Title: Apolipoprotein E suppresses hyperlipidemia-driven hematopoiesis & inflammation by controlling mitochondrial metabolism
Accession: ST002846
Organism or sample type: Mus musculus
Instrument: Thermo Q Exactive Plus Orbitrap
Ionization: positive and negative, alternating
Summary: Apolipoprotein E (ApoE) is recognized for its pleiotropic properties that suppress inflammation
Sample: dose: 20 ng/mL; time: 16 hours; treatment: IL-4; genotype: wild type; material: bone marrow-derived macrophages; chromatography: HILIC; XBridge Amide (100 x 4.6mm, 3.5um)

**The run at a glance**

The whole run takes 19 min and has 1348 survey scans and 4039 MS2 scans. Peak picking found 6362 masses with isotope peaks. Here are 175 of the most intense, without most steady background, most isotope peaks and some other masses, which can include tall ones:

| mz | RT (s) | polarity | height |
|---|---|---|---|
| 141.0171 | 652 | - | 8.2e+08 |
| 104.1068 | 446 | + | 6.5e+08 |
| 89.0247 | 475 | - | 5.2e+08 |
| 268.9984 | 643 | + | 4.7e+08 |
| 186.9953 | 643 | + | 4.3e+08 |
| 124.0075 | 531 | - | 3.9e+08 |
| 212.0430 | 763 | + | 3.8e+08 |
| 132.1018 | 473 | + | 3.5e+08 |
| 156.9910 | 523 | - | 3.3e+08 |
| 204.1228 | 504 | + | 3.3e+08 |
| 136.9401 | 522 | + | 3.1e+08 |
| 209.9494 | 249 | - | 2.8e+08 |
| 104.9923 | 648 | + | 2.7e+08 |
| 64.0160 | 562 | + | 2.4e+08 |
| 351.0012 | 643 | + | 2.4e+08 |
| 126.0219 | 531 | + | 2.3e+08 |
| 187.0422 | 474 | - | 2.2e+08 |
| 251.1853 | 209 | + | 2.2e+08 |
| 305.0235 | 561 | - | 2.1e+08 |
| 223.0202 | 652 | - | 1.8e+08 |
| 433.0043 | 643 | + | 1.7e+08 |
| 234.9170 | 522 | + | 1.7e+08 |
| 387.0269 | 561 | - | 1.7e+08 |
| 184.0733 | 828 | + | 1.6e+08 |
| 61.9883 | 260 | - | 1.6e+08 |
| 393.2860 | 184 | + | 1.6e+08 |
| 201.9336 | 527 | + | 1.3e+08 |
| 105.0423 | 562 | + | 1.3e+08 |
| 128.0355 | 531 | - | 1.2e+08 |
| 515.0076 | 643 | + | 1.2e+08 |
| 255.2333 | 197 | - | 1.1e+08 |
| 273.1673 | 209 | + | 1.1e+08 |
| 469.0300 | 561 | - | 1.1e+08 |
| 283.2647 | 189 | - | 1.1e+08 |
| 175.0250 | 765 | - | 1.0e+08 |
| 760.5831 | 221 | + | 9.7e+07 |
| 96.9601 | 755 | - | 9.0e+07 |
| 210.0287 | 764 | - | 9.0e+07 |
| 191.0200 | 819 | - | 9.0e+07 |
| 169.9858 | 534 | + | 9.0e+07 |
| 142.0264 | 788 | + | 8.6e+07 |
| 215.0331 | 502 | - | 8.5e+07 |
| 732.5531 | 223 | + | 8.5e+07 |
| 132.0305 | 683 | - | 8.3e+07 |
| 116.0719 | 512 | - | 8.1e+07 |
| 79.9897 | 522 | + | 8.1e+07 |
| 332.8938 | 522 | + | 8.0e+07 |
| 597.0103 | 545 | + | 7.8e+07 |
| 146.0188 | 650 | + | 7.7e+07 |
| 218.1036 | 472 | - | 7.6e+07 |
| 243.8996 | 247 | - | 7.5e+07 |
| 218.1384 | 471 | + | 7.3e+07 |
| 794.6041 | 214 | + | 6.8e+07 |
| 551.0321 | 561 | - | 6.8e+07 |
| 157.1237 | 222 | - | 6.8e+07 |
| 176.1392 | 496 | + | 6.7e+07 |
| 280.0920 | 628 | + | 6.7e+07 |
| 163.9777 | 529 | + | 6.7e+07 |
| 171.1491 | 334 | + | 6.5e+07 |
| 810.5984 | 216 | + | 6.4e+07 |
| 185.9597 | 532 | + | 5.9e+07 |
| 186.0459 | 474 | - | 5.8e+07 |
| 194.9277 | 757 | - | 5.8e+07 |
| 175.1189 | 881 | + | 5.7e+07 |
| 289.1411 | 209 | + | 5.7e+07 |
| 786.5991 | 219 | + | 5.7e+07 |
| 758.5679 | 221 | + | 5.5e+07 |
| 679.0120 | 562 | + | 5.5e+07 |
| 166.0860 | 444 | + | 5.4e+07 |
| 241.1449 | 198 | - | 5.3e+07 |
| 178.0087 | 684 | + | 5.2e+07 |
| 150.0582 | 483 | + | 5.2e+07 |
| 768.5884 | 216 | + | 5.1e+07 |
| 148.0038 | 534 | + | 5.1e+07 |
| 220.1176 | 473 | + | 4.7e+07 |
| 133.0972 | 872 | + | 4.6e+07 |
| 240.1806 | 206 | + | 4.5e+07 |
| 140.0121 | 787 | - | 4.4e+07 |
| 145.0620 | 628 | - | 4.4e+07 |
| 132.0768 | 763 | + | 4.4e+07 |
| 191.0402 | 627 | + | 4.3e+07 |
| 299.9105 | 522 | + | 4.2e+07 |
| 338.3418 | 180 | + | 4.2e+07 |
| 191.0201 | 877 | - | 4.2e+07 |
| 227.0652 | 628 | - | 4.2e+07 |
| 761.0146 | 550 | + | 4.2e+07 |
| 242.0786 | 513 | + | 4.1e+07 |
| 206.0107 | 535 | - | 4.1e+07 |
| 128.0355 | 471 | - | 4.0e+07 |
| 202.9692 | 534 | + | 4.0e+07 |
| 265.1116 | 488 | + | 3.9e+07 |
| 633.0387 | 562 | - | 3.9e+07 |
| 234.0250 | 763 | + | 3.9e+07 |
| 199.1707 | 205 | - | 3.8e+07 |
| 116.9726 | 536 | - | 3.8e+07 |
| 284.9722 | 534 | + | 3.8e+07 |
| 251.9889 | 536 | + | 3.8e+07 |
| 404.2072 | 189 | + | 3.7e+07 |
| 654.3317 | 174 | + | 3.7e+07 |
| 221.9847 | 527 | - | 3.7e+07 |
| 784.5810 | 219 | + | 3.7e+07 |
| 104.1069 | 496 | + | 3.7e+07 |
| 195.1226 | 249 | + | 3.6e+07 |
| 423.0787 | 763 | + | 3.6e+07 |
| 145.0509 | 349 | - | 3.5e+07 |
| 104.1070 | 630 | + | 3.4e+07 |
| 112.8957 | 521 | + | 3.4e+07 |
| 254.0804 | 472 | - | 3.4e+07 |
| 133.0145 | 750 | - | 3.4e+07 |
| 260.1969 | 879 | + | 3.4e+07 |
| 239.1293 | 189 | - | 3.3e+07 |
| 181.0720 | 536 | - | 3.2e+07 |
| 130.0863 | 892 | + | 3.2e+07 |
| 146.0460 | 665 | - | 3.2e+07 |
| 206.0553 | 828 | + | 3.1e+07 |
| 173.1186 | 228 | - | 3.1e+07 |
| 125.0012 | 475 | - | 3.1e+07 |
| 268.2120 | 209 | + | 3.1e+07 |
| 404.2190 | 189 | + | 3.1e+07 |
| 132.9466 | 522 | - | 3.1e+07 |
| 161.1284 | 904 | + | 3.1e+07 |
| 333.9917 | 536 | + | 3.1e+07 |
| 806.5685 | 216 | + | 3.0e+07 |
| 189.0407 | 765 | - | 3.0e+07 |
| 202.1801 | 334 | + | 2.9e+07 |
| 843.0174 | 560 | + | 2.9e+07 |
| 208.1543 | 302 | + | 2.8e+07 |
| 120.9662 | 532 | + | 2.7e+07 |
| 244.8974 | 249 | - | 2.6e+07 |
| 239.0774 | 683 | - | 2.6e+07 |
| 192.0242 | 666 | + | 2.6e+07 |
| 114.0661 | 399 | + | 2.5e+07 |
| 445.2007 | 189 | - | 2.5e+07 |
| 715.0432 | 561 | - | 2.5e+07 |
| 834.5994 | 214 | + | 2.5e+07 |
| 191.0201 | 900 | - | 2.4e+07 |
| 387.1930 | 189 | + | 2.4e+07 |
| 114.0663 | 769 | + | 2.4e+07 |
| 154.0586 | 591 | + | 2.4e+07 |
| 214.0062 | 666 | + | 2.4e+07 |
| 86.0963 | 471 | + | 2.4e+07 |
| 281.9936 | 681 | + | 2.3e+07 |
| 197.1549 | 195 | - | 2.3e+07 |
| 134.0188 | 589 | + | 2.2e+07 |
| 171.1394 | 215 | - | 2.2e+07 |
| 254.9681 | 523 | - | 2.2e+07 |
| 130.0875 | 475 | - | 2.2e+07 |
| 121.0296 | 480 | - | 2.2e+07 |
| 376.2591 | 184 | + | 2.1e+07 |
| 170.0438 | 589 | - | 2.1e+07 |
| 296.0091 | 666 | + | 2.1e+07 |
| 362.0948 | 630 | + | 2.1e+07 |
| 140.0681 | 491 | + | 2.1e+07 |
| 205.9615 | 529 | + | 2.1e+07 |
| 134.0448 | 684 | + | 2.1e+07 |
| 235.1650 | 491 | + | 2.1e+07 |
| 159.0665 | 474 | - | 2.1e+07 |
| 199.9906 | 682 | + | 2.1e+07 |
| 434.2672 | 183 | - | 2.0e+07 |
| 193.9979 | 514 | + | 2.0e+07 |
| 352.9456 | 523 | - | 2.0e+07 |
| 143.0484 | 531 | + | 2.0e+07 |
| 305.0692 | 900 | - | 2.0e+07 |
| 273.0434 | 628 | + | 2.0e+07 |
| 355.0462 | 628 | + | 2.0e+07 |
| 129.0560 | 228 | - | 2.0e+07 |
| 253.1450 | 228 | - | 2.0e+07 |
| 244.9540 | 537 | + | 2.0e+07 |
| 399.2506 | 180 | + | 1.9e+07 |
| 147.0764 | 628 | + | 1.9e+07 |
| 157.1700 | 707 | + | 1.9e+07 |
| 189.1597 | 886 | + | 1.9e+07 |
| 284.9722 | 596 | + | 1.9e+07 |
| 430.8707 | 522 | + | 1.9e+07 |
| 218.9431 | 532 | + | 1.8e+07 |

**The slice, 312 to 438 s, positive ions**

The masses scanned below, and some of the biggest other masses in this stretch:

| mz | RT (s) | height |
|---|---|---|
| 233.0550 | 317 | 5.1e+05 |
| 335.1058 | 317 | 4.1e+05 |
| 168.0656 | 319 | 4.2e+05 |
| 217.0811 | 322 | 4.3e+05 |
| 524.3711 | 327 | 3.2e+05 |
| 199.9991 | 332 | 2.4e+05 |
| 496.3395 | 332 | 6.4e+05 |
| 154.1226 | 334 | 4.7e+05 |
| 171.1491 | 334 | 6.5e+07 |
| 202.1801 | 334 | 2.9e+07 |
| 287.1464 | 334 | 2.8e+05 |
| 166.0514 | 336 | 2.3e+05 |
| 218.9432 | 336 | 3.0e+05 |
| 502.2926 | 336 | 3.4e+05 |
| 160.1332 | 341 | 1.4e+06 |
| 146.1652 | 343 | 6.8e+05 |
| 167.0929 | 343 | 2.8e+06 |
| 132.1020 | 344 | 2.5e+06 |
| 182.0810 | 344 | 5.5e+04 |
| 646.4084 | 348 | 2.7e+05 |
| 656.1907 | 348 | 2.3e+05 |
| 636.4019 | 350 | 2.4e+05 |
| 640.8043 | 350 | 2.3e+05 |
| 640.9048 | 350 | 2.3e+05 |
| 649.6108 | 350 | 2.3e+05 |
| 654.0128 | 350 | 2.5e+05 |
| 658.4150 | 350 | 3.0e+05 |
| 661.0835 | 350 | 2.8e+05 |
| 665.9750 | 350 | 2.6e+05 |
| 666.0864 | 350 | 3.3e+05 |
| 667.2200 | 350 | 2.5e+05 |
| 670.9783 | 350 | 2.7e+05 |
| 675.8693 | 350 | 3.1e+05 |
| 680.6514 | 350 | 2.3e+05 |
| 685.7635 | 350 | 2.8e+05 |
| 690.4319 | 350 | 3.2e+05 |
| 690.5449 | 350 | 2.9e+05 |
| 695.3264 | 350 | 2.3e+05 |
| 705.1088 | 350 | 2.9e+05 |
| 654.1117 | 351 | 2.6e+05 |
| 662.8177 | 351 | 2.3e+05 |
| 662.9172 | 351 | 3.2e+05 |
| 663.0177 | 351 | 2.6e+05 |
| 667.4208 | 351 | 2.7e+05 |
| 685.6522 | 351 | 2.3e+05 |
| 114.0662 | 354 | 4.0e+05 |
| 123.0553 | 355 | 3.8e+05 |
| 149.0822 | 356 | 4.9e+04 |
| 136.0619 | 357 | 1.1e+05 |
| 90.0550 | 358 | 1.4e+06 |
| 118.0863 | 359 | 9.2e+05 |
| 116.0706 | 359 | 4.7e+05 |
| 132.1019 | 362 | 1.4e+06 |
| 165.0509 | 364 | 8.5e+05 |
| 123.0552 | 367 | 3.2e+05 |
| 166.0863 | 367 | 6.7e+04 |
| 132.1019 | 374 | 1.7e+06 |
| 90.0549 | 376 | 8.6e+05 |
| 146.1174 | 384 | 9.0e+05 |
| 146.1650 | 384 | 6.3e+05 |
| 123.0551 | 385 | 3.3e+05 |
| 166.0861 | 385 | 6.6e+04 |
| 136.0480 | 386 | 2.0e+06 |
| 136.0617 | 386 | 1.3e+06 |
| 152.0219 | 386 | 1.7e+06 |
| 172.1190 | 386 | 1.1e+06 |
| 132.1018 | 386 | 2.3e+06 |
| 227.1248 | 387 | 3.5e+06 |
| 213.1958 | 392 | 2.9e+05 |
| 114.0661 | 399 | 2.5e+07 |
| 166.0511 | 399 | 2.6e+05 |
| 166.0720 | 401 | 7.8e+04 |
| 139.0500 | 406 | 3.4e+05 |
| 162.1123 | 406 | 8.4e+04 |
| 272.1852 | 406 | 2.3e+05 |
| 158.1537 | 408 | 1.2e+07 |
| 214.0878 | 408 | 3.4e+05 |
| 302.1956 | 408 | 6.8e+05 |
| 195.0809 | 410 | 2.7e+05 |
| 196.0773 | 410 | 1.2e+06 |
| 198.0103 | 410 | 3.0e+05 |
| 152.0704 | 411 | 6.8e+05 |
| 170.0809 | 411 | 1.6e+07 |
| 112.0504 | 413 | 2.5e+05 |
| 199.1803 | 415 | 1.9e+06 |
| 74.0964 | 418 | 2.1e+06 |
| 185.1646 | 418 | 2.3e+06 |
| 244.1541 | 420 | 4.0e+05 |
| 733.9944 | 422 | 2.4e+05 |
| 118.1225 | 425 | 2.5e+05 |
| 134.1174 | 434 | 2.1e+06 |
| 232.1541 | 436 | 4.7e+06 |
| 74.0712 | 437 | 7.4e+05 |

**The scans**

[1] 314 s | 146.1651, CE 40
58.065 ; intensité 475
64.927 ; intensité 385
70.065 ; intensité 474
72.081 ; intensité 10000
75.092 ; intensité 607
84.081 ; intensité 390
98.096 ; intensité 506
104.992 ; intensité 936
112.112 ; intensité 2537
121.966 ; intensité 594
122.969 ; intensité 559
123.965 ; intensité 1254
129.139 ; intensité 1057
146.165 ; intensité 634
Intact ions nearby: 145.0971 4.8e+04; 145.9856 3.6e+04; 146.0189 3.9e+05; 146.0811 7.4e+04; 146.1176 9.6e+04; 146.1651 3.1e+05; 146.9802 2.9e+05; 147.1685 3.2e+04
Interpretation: spermidine, NCCCCNCCCN or a close isomer (C7H19N3, [M+H]+). Likely class: Organonitrogen compounds.
Peak assignments: 58.065: C3H8N+ | 70.065: C4H8N+ | 72.081: C4H10N+ | 75.092: C3H11N2+ | 129.139: C7H17N2+ | 146.165: precursor
Candidates for C7H19N3 [M+H]+, with the chance of each: 0.50 spermidine, NCCCCNCCCN | 0.50 other

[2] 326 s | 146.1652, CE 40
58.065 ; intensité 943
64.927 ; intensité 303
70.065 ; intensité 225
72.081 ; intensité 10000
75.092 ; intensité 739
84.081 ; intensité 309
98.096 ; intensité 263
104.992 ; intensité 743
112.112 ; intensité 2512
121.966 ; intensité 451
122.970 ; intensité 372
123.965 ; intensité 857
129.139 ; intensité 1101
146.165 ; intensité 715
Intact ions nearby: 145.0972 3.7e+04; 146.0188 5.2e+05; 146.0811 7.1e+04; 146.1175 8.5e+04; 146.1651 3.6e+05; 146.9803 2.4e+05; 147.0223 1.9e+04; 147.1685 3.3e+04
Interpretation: Putatively spermidine (C7H19N3, [M+H]+): NCCCCNCCCN.
Peak assignments: 58.065: C3H8N+ | 72.081: C4H10N+ (piece *CCCCN) | 75.092: C3H11N2+ | 129.139: C7H17N2+ | 146.165: precursor

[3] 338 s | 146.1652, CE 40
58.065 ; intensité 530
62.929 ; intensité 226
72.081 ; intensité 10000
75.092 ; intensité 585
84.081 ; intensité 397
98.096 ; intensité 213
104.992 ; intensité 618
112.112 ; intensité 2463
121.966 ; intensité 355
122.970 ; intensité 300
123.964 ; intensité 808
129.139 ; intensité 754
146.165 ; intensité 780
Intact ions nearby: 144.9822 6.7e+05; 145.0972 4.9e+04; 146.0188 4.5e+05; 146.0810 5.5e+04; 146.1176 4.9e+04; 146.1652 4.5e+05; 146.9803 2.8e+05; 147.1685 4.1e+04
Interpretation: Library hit: spermidine; C7H19N3; [M+H]+; C(CN)CCNCCCN.
Peak assignments: 58.065: C3H8N+ | 72.081: C4H10N+ (piece *CCCCN) | 75.092: C3H11N2+ | 129.139: C7H17N2+ | 146.165: precursor

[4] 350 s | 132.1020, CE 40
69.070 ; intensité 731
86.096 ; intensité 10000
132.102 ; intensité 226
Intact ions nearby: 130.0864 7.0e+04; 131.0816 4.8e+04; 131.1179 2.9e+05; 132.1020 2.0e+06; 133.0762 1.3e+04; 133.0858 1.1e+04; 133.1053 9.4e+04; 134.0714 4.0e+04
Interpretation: Tentatively Isoleucine, CCC(C)C(N)C(=O)O or a related isomer (C6H13NO2, [M+H]+). Likely class: Carboxylic acids and derivatives.
Peak assignments: 69.070: C5H9+ | 86.096: C5H12N+ | 132.102: precursor
Candidates for C6H13NO2 [M+H]+, with the chance of each: 0.32 Isoleucine, CCC(C)C(N)C(=O)O | 0.09 Leucine, CC(C)CC(N)C(=O)O | 0.03 Norleucine, CCCCC(N)C(=O)O | 0.56 other

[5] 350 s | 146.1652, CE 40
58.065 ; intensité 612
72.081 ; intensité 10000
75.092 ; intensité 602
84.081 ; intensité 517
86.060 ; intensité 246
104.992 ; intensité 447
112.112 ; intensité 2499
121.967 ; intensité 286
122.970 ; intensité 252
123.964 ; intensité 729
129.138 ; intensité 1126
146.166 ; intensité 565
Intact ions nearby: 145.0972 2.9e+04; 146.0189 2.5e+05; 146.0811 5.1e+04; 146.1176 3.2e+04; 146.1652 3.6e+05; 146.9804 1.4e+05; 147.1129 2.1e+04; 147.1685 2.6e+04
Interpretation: Neutral formula C7H19N3 ([M+H]+); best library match spermidine, SMILES NCCCCNCCCN. (Organonitrogen compounds).
Peak assignments: 58.065: C3H8N+ | 72.081: C4H10N+ (piece *CCCCN) | 75.092: C3H11N2+ | 129.138: C7H17N2+ | 146.166: precursor

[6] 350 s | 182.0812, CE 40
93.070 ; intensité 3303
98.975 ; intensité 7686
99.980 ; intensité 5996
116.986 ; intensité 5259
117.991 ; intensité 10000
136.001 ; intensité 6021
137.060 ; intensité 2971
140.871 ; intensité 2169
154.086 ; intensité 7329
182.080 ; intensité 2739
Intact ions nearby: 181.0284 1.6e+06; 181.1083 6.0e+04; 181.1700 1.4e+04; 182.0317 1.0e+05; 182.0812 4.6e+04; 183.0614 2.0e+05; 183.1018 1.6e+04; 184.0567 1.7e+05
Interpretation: Best ion formula, uncertain: C9H12NO3+. This scan alone may not settle the call. Much of the strong signal is not assigned to this ion. The spectrum may be mixed.

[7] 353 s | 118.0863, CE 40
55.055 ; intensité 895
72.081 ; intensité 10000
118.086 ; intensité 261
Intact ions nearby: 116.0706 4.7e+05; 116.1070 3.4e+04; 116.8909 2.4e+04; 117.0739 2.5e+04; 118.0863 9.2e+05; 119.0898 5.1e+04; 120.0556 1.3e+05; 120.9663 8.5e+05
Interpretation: The ion is C5H12NO2+. Likely class: Carboxylic acids and derivatives.
Peak assignments: 55.055: C4H7+ | 72.081: C4H10N+ | 118.086: precursor

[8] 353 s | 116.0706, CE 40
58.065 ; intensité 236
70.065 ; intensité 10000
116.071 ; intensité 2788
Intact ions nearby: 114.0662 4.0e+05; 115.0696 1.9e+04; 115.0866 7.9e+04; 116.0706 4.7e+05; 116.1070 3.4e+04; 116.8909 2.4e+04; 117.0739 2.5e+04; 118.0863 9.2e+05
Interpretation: Likely Proline, O=C(O)C1CCCN1 or a close isomer (C5H9NO2, [M+H]+). Likely class: Carboxylic acids and derivatives.
Peak assignments: 70.065: C4H8N+ | 116.071: precursor
Candidates for C5H9NO2 [M+H]+, with the chance of each: 0.49 Proline, O=C(O)C1CCCN1 | 0.51 other

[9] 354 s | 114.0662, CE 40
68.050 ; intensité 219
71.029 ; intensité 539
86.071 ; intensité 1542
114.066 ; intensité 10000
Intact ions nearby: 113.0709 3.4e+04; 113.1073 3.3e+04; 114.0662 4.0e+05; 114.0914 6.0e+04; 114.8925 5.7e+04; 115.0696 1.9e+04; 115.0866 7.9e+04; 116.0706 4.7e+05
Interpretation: Tentatively Creatinine, CN1CC(=O)NC1=N (C4H7N3O, [M+H]+).
Peak assignments: 86.071: C3H8N3+ | 114.066: precursor
Candidates, with the chance of each: 0.64 Creatinine, CN1CC(=O)NC1=N as [M+H]+ | 0.03 Creatine, CN(CC(=O)O)C(=N)N as [M+H-H2O]+ | 0.33 other

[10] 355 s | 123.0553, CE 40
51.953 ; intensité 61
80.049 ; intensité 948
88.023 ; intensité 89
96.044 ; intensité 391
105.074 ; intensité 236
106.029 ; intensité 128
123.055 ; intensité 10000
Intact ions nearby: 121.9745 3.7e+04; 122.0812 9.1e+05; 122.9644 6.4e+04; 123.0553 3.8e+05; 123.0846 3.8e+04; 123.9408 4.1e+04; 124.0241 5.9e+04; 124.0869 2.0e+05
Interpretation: Best structure, with high confidence: Nicotinamide, NC(=O)c1cccnc1 (C6H6N2O, [M+H]+). Likely class: Pyridines and derivatives.
Peak assignments: 80.049: C5H6N+ | 96.044: C5H6NO+ | 106.029: C6H4NO+ | 123.055: precursor
Candidates for C6H6N2O [M+H]+, with the chance of each: 0.90 Nicotinamide, NC(=O)c1cccnc1 | 0.10 other

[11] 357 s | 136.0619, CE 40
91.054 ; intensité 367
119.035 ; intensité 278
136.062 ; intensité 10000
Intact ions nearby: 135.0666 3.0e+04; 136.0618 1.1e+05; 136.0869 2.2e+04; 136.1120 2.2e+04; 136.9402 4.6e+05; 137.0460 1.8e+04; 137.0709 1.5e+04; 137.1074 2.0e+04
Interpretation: The ion is C5H6N5+.

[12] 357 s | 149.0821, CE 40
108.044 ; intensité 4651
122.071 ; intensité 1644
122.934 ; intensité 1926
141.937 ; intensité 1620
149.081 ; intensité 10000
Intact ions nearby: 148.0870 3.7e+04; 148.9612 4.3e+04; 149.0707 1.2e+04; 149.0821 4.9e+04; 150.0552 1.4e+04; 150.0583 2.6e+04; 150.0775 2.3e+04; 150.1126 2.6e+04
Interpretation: Best ion formula, uncertain: C7H9N4+. Another ion of the same compound would help confirm this. The spectrum may be mixed.

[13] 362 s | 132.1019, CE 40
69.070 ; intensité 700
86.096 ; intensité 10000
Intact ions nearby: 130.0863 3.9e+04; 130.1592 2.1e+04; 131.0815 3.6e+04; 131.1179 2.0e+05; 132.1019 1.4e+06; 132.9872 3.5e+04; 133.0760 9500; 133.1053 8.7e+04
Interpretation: Tentatively Isoleucine, CCC(C)C(N)C(=O)O or a related isomer (C6H13NO2, [M+H]+). Likely class: Carboxylic acids and derivatives.
Peak assignments: 69.070: C5H9+ | 86.096: C5H12N+
Candidates for C6H13NO2 [M+H]+, with the chance of each: 0.32 Isoleucine, CCC(C)C(N)C(=O)O | 0.09 Leucine, CC(C)CC(N)C(=O)O | 0.03 Norleucine, CCCCC(N)C(=O)O | 0.56 other

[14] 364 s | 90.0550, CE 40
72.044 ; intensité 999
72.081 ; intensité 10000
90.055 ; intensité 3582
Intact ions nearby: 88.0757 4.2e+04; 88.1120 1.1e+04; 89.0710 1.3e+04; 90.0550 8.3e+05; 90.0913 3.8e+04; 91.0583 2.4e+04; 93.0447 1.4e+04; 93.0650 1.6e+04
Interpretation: The ion is C3H8NO2+. Much of the strong signal is not assigned to this ion.

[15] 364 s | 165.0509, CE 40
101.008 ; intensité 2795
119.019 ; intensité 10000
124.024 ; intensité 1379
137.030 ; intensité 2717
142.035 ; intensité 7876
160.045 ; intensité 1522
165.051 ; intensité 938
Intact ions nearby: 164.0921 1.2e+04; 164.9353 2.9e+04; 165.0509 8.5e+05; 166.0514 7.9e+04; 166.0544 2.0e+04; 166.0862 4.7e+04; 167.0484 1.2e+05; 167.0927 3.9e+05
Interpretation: Likely magnesium adduct ion: MgC6H9N2O2+.

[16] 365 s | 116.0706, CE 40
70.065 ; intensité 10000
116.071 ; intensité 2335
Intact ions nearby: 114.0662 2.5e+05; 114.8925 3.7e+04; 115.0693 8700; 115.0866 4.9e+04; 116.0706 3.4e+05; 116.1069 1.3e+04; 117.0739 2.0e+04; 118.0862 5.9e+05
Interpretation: Likely Proline, O=C(O)C1CCCN1 or a close isomer (C5H9NO2, [M+H]+). Likely class: Carboxylic acids and derivatives.
Peak assignments: 70.065: C4H8N+ | 116.071: precursor
Candidates for C5H9NO2 [M+H]+, with the chance of each: 0.49 Proline, O=C(O)C1CCCN1 | 0.51 other

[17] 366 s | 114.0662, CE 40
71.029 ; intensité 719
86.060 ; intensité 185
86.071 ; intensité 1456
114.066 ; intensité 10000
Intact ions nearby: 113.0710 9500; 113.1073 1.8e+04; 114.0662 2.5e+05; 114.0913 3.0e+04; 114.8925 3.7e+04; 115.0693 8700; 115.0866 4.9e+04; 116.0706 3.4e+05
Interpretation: C4H8N3O+; most likely C4H7N3O as [M+H]+. No structure assigned.
Peak assignments: 86.071: C3H8N3+ | 114.066: precursor
Candidates for C4H7N3O [M+H]+, with the chance of each: 0.27 Creatinine, CN1CC(=O)NC1=N | 0.73 other

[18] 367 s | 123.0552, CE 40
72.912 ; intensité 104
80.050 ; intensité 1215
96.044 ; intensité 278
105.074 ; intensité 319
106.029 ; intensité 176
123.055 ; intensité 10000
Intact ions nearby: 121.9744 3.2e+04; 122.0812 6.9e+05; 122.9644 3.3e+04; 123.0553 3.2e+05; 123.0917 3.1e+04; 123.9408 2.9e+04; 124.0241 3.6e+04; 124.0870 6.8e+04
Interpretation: Tentatively Nicotinamide, NC(=O)c1cccnc1 or a related isomer (C6H6N2O, [M+H]+). Likely class: Pyridines and derivatives.
Peak assignments: 80.050: C5H6N+ | 96.044: C5H6NO+ | 106.029: C6H4NO+ | 123.055: precursor
Candidates for C6H6N2O [M+H]+, with the chance of each: 0.45 Nicotinamide, NC(=O)c1cccnc1 | 0.03 Isonicotinamide, NC(=O)c1ccncc1 | 0.52 other

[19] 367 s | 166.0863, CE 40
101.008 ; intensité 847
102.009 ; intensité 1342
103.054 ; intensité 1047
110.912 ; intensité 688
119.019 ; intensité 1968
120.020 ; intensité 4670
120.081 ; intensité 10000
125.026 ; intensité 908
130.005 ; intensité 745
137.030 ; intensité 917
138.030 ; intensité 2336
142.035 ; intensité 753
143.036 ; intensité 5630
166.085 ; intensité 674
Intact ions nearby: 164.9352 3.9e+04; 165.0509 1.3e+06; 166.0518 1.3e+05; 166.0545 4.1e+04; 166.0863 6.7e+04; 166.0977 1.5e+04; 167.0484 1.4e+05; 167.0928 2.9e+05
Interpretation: C9H12NO2+; most likely C9H11NO2 as [M+H]+. No structure assigned. The spectrum may be mixed.
Peak assignments: 103.054: C8H7+ | 120.020: C7H4O2+• | 120.081: C8H10N+ | 166.085: precursor
Candidates for C9H11NO2 [M+H]+, with the chance of each: 0.31 Phenylalanine, NC(Cc1ccccc1)C(=O)O | 0.69 other

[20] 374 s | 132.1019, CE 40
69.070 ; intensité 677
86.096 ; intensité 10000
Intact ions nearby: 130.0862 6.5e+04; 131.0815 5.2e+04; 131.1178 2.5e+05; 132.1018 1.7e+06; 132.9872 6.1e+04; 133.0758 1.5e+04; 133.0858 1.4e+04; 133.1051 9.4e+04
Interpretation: Tentatively Isoleucine, CCC(C)C(N)C(=O)O or a related isomer (C6H13NO2, [M+H]+). Likely class: Carboxylic acids and derivatives.
Peak assignments: 69.070: C5H9+ | 86.096: C5H12N+
Candidates for C6H13NO2 [M+H]+, with the chance of each: 0.16 Isoleucine, CCC(C)C(N)C(=O)O | 0.09 Leucine, CC(C)CC(N)C(=O)O | 0.03 Norleucine, CCCCC(N)C(=O)O | 0.72 other

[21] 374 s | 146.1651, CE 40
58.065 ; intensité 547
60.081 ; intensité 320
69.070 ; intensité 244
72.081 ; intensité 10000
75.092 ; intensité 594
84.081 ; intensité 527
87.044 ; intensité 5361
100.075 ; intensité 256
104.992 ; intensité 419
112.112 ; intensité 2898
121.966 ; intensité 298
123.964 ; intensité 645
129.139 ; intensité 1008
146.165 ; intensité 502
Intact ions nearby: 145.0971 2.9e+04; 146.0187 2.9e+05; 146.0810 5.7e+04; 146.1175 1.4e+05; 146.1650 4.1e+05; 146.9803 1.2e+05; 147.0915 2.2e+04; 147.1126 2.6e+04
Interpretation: Likely spermidine, NCCCCNCCCN or a close isomer (C7H19N3, [M+H]+). Likely class: Organonitrogen compounds. The spectrum may be mixed.
Peak assignments: 58.065: C3H8N+ | 72.081: C4H10N+ | 75.092: C3H11N2+ | 129.139: C7H17N2+ | 146.165: precursor
Candidates for C7H19N3 [M+H]+, with the chance of each: 0.44 spermidine, NCCCCNCCCN | 0.56 other

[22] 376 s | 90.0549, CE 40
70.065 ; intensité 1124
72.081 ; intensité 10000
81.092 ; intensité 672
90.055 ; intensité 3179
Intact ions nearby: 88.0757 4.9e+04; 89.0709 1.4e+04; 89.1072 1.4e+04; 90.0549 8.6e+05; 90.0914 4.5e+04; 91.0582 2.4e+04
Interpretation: The ion is C3H8NO2+. Much of the strong signal is not assigned to this ion.

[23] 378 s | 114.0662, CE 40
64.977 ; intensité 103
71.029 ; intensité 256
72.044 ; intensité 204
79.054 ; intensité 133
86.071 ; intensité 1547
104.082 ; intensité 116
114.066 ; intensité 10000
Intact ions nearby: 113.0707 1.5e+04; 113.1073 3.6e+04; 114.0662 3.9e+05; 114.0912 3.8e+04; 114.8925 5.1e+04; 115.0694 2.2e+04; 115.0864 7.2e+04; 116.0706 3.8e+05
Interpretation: Tentatively Creatinine, CN1CC(=O)NC1=N or a related isomer (C4H7N3O, [M+H]+). Likely class: Carboxylic acids and derivatives.
Peak assignments: 72.044: C3H6NO+ | 86.071: C3H8N3+ | 114.066: precursor
Candidates, with the chance of each: 0.26 Creatinine, CN1CC(=O)NC1=N as [M+H]+ | 0.07 Creatine, CN(CC(=O)O)C(=N)N as [M+H-H2O]+ | 0.67 other

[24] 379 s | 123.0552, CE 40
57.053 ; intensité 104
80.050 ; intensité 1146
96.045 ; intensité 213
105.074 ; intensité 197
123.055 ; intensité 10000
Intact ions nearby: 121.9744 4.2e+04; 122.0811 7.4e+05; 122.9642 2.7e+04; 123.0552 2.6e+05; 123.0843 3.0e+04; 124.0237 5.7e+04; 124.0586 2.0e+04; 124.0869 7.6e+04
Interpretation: Tentatively Nicotinamide, NC(=O)c1cccnc1 or a related isomer (C6H6N2O, [M+H]+). Likely class: Pyridines and derivatives.
Peak assignments: 80.050: C5H6N+ | 96.045: C5H6NO+ | 123.055: precursor
Candidates for C6H6N2O [M+H]+, with the chance of each: 0.45 Nicotinamide, NC(=O)c1cccnc1 | 0.03 Isonicotinamide, NC(=O)c1ccncc1 | 0.52 other

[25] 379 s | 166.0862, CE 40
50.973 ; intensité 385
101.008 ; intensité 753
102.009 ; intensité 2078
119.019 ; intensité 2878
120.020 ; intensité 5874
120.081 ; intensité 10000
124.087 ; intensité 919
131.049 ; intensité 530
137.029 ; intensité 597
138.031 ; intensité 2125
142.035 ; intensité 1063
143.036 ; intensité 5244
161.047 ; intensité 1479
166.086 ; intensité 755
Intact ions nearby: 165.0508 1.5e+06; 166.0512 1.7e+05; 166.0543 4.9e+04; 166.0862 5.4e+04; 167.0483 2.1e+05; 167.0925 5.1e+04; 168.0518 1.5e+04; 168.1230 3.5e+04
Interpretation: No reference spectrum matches. No confident formula. Mass differences fit CH2O2 to 120.081. By mass alone: 120.081 C8H10N+. Often a marker: 120.081 (phenylalanine immonium); isomers are possible. The spectrum may be mixed.

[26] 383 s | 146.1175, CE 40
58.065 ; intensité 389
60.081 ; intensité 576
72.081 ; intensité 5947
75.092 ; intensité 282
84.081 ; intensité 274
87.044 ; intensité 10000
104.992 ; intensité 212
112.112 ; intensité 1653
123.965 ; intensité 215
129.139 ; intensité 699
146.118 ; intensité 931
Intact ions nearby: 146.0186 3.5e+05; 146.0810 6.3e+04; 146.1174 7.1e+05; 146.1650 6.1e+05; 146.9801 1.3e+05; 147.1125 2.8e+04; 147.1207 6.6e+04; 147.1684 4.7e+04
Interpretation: The ion is C7H16NO2+.
Peak assignments: 60.081: C3H10N+ | 72.081: C4H10N+ | 87.044: C4H7O2+ | 146.118: precursor

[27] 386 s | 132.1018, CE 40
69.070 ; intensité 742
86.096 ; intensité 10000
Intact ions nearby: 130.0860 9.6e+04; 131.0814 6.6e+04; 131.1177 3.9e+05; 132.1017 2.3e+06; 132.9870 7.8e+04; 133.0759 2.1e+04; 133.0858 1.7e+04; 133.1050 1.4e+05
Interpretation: Tentatively Isoleucine, CCC(C)C(N)C(=O)O or a related isomer (C6H13NO2, [M+H]+). Likely class: Carboxylic acids and derivatives.
Peak assignments: 69.070: C5H9+ | 86.096: C5H12N+
Candidates for C6H13NO2 [M+H]+, with the chance of each: 0.32 Isoleucine, CCC(C)C(N)C(=O)O | 0.09 Leucine, CC(C)CC(N)C(=O)O | 0.03 Norleucine, CCCCC(N)C(=O)O | 0.56 other

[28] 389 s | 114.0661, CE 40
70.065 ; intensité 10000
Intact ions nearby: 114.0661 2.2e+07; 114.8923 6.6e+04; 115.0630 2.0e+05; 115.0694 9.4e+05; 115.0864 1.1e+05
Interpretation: C4H8N3O+; most likely C4H7N3O as [M+H]+. No structure assigned.

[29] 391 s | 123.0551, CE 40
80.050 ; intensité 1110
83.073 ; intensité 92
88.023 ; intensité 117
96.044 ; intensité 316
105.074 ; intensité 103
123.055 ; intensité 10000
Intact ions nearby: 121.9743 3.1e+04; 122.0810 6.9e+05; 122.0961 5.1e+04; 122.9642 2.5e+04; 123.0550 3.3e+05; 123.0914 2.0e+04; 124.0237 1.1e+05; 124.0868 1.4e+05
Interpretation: C6H7N2O+; most likely C6H6N2O as [M+H]+. No structure assigned.
Peak assignments: 80.050: C5H6N+ | 96.044: C5H6NO+ | 123.055: precursor

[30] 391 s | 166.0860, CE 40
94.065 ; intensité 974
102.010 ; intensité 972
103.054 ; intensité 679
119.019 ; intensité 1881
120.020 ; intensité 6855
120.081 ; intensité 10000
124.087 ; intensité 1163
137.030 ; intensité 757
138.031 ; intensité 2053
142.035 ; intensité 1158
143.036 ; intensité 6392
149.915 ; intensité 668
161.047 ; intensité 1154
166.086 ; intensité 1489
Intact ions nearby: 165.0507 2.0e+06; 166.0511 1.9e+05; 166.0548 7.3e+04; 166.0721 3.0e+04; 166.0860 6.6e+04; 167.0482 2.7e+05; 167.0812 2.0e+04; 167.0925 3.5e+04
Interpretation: Tentatively Phenylalanine, NC(Cc1ccccc1)C(=O)O or a related isomer (C9H11NO2, [M+H]+). The spectrum may be mixed.
Peak assignments: 94.065: C6H8N+ | 103.054: C8H7+ | 120.020: C7H4O2+• | 120.081: C8H10N+ | 166.086: precursor
Candidates for C9H11NO2 [M+H]+, with the chance of each: 0.40 Phenylalanine, NC(Cc1ccccc1)C(=O)O | 0.04 phenyl-Alanine, CC(Nc1ccccc1)C(=O)O | 0.56 other

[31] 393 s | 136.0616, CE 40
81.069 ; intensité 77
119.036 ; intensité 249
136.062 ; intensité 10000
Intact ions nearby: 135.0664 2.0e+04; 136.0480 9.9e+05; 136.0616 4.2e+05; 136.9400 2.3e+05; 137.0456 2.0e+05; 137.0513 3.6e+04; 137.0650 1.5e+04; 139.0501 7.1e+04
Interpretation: The ion is C5H6N5+. This scan alone may not settle the call. The spectrum may be mixed.
Peak assignments: 119.036: C5H3N4+ | 136.062: precursor

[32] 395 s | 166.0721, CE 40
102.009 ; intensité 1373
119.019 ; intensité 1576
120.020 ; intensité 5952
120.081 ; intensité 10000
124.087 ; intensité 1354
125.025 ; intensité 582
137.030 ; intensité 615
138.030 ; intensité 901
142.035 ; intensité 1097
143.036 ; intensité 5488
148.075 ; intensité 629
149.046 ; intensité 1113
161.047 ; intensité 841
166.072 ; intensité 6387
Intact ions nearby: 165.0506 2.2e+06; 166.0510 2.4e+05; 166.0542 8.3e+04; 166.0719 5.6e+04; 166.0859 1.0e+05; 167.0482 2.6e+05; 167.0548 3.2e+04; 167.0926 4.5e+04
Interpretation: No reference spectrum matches. No confident formula. By mass alone: 120.081 C8H10N+. Often a marker: 120.081 (phenylalanine immonium); isomers are possible. The spectrum may be mixed.

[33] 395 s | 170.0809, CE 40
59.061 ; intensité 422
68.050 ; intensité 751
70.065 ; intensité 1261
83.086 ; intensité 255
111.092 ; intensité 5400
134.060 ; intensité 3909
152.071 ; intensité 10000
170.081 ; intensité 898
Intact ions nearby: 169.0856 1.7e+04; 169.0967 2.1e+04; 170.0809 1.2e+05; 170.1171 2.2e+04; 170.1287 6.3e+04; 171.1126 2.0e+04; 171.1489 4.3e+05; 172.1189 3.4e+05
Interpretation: Likely pyridoxine, Cc1ncc(CO)c(CO)c1O or a close isomer (C8H11NO3, [M+H]+). Likely class: Pyridines and derivatives.
Peak assignments: 68.050: C4H6N+ | 70.065: C4H8N+ | 134.060: C8H8NO+ | 152.071: C8H10NO2+ | 170.081: precursor
Candidates for C8H11NO3 [M+H]+, with the chance of each: 0.45 pyridoxine, Cc1ncc(CO)c(CO)c1O | 0.55 other

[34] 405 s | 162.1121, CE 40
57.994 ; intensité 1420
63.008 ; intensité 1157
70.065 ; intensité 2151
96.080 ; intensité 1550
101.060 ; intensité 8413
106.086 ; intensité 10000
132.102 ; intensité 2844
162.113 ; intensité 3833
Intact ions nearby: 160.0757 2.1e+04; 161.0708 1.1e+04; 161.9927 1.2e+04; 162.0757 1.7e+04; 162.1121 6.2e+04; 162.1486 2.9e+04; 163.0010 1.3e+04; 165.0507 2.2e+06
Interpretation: Best ion formula, uncertain: C7H16NO3+.
Peak assignments: 63.008: CH3O3+ | 70.065: C4H8N+ | 96.080: C6H10N+ | 101.060: C5H9O2+ | 106.086: C4H12NO2+ | 132.102: C6H14NO2+ | 162.113: precursor

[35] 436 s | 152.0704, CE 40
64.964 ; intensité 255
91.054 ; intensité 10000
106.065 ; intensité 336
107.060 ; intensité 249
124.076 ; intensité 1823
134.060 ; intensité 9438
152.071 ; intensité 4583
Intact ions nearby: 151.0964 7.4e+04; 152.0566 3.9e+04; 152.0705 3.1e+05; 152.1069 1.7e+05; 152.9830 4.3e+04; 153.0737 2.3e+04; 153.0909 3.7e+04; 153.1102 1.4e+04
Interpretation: This mass peaks at the same time as that of scan 33, and the two masses fit one molecule, C8H11NO3, as [M+H]+ there and [M+H-H2O]+ here. The ion is then C8H10NO2+.
Peak assignments: 91.054: C7H7+ | 124.076: C7H10NO+ | 134.060: C8H8NO+ | 152.071: precursor
Candidates for C8H9NO2 [M+H]+, with the chance of each: 0.12 N-hydroxy-2-phenylacetamide, O=C(Cc1ccccc1)NO | 0.03 Benzyl carbamate, NC(=O)OCc1ccccc1 | 0.85 other

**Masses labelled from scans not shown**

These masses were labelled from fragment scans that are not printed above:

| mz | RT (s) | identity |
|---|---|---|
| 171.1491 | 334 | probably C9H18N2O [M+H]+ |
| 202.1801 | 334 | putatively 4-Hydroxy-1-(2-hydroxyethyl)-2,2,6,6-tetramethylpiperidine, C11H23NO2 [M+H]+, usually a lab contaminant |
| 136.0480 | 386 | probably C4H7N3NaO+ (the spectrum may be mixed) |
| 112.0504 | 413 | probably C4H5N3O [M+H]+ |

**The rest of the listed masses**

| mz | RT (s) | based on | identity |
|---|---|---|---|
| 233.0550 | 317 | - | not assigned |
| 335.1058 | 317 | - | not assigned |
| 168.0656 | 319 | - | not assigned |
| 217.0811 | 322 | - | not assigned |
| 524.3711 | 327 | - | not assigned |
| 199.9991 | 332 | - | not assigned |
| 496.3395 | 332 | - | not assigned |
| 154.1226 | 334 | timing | probably [M+H-NH3]+ of the molecule that gives 171.1491 (C9H18N2O) |
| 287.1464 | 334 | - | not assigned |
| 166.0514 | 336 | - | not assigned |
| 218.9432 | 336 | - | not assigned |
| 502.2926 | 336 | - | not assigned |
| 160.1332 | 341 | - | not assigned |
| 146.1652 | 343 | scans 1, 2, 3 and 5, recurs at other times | spermidine or an isomer, C7H19N3 [M+H]+ (perhaps background, or a peak's tail) |
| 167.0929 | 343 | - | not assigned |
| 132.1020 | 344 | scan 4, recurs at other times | tentatively Isoleucine or an isomer, C6H13NO2 [M+H]+ (perhaps background, or a peak's tail) |
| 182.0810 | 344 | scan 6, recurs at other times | tentatively C9H12NO3+ (the spectrum may be mixed) (perhaps background, or a peak's tail) |
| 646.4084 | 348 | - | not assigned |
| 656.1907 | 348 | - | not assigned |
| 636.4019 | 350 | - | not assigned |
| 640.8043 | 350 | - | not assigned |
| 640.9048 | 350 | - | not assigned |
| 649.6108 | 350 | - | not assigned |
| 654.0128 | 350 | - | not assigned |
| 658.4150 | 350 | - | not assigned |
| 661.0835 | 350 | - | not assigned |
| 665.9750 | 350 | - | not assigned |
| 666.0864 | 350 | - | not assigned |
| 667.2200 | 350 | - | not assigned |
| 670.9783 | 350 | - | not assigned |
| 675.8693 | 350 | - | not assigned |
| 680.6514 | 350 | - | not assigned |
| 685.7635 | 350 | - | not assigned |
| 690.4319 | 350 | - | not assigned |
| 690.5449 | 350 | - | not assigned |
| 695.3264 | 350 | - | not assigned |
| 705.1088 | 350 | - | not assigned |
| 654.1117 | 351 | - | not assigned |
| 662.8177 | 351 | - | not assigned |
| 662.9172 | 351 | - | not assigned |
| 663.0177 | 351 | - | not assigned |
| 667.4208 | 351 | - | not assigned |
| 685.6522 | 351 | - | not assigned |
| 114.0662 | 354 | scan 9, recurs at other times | tentatively Creatinine, C4H7N3O [M+H]+ (perhaps background, or a peak's tail) |
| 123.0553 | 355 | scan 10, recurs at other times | Nicotinamide, C6H6N2O [M+H]+ (perhaps background, or a peak's tail) |
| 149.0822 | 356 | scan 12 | tentatively C7H9N4+ (the spectrum may be mixed) |
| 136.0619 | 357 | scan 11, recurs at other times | probably C5H6N5+ (perhaps background, or a peak's tail) |
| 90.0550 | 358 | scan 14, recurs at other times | probably C3H8NO2+ (the spectrum may be mixed) (perhaps background, or a peak's tail) |
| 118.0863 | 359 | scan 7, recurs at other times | C5H12NO2+ (perhaps background, or a peak's tail) |
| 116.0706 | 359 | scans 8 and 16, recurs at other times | likely Proline or an isomer, C5H9NO2 [M+H]+ (perhaps background, or a peak's tail) |
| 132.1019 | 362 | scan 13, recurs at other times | tentatively Isoleucine or an isomer, C6H13NO2 [M+H]+ (perhaps background, or a peak's tail) |
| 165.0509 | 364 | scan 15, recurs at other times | probably a magnesium adduct ion (perhaps background, or a peak's tail) |
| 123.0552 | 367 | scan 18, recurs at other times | tentatively Nicotinamide or an isomer, C6H6N2O [M+H]+ (perhaps background, or a peak's tail) |
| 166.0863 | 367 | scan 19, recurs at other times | probably C9H11NO2 [M+H]+ (the spectrum may be mixed) (perhaps background, or a peak's tail) |
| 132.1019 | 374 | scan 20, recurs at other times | tentatively Isoleucine or an isomer, C6H13NO2 [M+H]+ (perhaps background, or a peak's tail) |
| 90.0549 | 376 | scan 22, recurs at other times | probably C3H8NO2+ (the spectrum may be mixed) (perhaps background, or a peak's tail) |
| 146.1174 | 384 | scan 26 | C7H16NO2+ |
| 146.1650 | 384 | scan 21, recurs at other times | likely spermidine or an isomer, C7H19N3 [M+H]+ (the spectrum may be mixed) (perhaps background, or a peak's tail) |
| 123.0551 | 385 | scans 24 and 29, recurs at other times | tentatively Nicotinamide or an isomer, C6H6N2O [M+H]+ (perhaps background, or a peak's tail) |
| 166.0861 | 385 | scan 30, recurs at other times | tentatively Phenylalanine or an isomer, C9H11NO2 [M+H]+ (the spectrum may be mixed) (perhaps background, or a peak's tail) |
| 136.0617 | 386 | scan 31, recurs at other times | probably C5H6N5+ (the spectrum may be mixed) (perhaps background, or a peak's tail) |
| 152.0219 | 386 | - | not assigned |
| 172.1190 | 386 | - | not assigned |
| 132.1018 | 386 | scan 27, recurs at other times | tentatively Isoleucine or an isomer, C6H13NO2 [M+H]+ (perhaps background, or a peak's tail) |
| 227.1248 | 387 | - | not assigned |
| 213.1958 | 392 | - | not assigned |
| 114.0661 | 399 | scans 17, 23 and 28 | tentatively Creatinine or an isomer, C4H7N3O [M+H]+ |
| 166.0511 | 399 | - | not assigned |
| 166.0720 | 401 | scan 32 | not assigned |
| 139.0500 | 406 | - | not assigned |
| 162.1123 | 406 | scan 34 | tentatively C7H16NO3+ |
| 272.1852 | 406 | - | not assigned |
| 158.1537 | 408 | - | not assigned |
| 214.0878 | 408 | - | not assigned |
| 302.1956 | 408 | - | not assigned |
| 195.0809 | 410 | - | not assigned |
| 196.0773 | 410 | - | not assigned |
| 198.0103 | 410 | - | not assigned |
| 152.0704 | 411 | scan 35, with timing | probably [M+H-H2O]+ of the molecule that gives 170.0809 (likely pyridoxine or an isomer) |
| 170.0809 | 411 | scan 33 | likely pyridoxine or an isomer, C8H11NO3 [M+H]+ |
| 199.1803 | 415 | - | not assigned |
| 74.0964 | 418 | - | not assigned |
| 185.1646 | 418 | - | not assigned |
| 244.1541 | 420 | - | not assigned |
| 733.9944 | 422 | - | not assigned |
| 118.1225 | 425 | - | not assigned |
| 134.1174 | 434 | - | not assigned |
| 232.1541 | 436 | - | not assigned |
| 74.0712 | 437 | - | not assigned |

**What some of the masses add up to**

- At 334 s, 2 masses probably come from one molecule, C9H18N2O: 171.1491 [M+H]+ and 154.1226 [M+H-NH3]+.
- At 411 s, 2 masses probably come from one molecule, likely pyridoxine or an isomer (C8H11NO3): 170.0809 [M+H]+ and 152.0704 [M+H-H2O]+.